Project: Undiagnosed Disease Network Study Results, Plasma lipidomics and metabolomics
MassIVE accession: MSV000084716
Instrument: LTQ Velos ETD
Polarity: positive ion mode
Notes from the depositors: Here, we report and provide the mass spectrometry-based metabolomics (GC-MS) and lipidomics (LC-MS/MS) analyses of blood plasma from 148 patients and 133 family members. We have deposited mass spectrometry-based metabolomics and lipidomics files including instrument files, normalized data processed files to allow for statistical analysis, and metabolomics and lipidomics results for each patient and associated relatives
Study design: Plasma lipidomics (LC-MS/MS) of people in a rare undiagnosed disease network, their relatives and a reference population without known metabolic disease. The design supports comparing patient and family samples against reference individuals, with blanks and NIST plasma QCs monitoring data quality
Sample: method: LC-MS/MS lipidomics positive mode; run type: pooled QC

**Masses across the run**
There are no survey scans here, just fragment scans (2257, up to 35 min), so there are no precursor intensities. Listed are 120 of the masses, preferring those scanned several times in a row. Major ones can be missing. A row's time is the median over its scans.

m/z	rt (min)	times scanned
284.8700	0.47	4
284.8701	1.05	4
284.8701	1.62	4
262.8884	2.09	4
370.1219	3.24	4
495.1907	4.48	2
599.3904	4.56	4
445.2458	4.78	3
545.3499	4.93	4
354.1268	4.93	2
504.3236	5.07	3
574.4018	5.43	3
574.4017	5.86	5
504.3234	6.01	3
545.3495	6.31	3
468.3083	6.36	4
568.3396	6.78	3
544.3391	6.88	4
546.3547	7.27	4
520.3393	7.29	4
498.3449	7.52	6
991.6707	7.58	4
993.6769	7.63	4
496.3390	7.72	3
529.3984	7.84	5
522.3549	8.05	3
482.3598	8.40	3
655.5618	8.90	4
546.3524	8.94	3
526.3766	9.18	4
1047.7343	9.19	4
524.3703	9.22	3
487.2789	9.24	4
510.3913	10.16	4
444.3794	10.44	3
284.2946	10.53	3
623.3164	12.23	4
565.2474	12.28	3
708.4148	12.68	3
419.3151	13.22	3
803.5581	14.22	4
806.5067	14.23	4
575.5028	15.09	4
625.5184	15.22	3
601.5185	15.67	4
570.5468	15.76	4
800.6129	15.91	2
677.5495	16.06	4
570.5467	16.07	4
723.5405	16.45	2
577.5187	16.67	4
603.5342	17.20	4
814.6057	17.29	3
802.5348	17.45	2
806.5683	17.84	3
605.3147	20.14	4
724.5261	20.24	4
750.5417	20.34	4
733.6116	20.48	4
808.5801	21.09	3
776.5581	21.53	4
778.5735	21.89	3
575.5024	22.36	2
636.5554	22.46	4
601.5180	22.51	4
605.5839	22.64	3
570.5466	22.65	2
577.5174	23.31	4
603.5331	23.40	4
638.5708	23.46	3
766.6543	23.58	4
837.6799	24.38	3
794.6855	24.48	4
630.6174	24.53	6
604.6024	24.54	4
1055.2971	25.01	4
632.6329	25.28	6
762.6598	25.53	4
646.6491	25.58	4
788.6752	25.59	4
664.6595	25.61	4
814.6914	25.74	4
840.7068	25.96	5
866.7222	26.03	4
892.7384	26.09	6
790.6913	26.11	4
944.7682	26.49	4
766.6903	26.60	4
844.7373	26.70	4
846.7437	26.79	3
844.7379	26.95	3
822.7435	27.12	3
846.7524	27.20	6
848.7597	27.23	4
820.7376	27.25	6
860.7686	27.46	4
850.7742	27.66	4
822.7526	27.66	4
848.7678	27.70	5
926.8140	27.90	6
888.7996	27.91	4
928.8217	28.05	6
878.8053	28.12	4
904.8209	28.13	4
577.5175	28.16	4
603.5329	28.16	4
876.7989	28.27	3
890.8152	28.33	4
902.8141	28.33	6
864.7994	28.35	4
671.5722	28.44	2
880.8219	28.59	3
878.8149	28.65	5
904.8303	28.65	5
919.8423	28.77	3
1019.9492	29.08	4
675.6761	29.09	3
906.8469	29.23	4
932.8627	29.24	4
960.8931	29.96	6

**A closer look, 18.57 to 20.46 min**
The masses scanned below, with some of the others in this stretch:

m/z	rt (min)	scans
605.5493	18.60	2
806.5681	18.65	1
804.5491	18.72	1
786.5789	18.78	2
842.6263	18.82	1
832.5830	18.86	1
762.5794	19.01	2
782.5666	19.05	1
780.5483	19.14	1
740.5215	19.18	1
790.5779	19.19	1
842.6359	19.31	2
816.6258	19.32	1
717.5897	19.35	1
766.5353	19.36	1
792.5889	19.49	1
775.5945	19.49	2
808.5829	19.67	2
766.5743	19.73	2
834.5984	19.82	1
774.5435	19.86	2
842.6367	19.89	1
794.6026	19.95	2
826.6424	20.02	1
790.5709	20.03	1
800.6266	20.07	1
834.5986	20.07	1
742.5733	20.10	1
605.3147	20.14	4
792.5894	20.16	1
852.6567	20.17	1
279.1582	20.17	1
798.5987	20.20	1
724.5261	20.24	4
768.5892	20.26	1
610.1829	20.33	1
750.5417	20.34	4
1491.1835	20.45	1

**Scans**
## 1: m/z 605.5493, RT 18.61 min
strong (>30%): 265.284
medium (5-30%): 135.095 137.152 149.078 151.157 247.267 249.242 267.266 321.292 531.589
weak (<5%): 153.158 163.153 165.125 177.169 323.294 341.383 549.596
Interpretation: Ion formula C39H73O4+; adduct and structure open. This scan alone may not settle the call. Some main peaks are unassigned, so the spectrum may be mixed.

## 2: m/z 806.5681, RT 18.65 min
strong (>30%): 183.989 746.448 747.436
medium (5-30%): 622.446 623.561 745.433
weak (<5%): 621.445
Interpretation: Ion formula probably C46H81NO8P+. Some main peaks are unassigned, so the spectrum may be mixed.

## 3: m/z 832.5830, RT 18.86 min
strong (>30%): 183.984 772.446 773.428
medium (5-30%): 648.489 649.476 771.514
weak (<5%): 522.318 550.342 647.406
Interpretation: Ion formula probably C48H83NO8P+. This scan alone may not settle the call. Some main peaks are unassigned, so the spectrum may be mixed.

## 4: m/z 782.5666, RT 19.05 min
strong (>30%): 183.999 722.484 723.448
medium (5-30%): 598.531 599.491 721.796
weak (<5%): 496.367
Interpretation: Ion formula probably C42H82NNaO8P+. Class: Glycerophospholipids.
Peak formulas, by exact mass: 183.999 CH8NNaO6P+

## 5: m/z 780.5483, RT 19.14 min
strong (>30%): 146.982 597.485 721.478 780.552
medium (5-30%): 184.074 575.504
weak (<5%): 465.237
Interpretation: C42H80NNaO8P+; most likely C42H80NO8P as [M+Na]+. No structure assigned.
Peak formulas, by exact mass: 780.552 precursor; 721.478 C39H71NaO8P+; 575.504 C37H67O4+; 465.237 C23H39NaO6P+; 146.982 C2H5NaO4P+

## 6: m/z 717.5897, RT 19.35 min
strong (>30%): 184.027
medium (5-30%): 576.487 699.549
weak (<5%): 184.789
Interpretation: Ion formula probably C40H82N2O6P+.

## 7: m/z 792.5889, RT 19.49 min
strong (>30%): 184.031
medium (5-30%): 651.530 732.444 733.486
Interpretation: Probably PC 38:4, C46H84NO8P, as [M+H-H2O]+.
Peak formulas, by exact mass: 651.530 C36H76O7P+

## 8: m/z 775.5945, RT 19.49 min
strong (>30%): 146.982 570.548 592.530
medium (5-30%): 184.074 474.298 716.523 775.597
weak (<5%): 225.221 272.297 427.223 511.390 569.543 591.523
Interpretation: Ion formula probably C42H84N2O8P+. This scan alone may not settle the call.
Peak formulas, by exact mass: 775.597 precursor; 716.523 C39H75NO8P+; 592.530 C37H70NO4+; 474.298 C24H45NO6P+; 184.074 C5H15NO4P+

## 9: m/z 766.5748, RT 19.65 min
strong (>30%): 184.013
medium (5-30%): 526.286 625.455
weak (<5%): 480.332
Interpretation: Probably PC 36:3, C44H82NO8P, as [M+H-H2O]+. This scan alone may not settle the call.

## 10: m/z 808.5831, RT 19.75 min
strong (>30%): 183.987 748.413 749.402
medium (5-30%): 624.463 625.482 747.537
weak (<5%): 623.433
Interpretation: Ion formula C46H83NO8P+; adduct and structure open. This scan alone may not settle the call. Some main peaks are unassigned, so the spectrum may be mixed.

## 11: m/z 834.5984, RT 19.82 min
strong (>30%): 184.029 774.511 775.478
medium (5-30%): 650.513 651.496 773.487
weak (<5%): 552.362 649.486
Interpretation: Ion formula probably C48H85NO8P+. This scan alone may not settle the call. Some main peaks are unassigned, so the spectrum may be mixed.

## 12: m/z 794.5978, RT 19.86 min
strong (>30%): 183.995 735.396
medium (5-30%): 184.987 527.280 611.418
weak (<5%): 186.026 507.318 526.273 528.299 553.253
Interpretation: Ion formula probably C46H83NO7P+. What was isolated is the M+2 isotope of that ion.

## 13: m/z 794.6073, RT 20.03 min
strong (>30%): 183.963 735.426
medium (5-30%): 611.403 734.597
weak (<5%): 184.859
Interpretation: Ion formula C46H85NO7P+; adduct and structure open. This scan alone may not settle the call.

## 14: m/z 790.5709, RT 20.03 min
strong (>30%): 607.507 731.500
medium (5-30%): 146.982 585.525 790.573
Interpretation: C44H82NNaO7P+; most likely C44H82NO7P as [M+Na]+. No structure assigned.
Peak formulas, by exact mass: 790.573 precursor; 731.500 C41H73NaO7P+; 585.525 C39H69O3+; 146.982 C2H5NaO4P+

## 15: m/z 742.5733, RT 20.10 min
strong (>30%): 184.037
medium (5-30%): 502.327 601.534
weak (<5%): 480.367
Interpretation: Probably PC O-34:3, C42H80NO7P, as [M+H]+.
Peak formulas, by exact mass: 184.037 C4H11NO5P+

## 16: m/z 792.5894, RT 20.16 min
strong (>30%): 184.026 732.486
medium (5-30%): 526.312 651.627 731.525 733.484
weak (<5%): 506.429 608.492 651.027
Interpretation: Ion formula probably C46H83NO7P+. Some main peaks are unassigned, so the spectrum may be mixed.

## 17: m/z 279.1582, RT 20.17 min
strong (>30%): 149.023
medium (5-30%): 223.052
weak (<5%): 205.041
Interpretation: [M+H]+ of C16H22O4; a weak lead is Dibutyl phthalate, CCCCOC(=O)c1ccccc1C(=O)OCCCC or something close to it.
Peak formulas, by exact mass: 149.023 C8H5O3+

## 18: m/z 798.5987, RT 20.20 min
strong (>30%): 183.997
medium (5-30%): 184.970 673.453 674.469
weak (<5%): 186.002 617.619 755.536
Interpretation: Ion formula probably C45H85NO8P+. This scan alone may not settle the call. Some main peaks are unassigned, so the spectrum may be mixed.

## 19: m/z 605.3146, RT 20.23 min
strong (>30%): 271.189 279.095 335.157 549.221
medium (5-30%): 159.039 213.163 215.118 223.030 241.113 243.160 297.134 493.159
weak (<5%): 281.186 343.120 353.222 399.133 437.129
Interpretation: Ion formula C33H51O6P2+; adduct and structure open. This scan alone may not settle the call.

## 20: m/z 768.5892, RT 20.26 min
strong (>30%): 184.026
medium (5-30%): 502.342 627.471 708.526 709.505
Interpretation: Ion formula probably C44H83NO7P+. This scan alone may not settle the call.

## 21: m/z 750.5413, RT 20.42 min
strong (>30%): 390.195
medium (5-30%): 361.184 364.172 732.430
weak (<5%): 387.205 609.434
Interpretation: Ion formula C43H77NO7P+; adduct and structure open. This scan alone may not settle the call.
Peak formulas, by exact mass: 390.195 C22H31O4P+•

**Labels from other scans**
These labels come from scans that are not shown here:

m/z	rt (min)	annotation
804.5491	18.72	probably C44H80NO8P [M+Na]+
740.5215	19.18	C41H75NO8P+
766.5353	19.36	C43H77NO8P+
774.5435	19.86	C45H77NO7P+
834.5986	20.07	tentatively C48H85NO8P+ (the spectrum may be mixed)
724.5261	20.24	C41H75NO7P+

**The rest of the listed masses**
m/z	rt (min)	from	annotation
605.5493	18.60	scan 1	probably C39H73O4+ (the spectrum may be mixed)
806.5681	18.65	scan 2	tentatively C46H81NO8P+ (the spectrum may be mixed)
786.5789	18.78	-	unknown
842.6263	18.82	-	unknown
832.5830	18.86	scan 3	tentatively C48H83NO8P+ (the spectrum may be mixed)
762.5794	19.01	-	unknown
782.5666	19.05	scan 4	tentatively C42H82NNaO8P+
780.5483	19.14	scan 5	probably C42H80NO8P [M+Na]+
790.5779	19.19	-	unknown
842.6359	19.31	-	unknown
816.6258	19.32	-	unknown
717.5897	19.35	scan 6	tentatively C40H82N2O6P+
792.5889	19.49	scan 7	likely PC 38:4, C46H84NO8P [M+H-H2O]+
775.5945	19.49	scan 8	tentatively C42H84N2O8P+
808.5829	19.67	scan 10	probably C46H83NO8P+ (the spectrum may be mixed)
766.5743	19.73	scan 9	likely PC 36:3, C44H82NO8P [M+H-H2O]+
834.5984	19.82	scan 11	tentatively C48H85NO8P+ (the spectrum may be mixed)
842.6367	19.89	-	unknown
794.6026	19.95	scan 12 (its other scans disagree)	perhaps an isotope peak of C46H83NO7P+
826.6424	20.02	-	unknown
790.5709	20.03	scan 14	probably C44H82NO7P [M+Na]+
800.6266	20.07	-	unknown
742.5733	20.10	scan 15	likely PC O-34:3, C42H80NO7P [M+H]+
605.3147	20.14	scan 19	probably C33H51O6P2+
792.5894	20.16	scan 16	tentatively C46H83NO7P+ (the spectrum may be mixed)
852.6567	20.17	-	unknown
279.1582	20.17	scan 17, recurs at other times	tentatively Dibutyl phthalate or an isomer, C16H22O4 [M+H]+, usually a lab contaminant (perhaps background, or a peak's tail)
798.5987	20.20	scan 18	tentatively C45H85NO8P+ (the spectrum may be mixed)
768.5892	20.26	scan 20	tentatively C44H83NO7P+
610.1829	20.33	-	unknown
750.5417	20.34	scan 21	probably C43H77NO7P+
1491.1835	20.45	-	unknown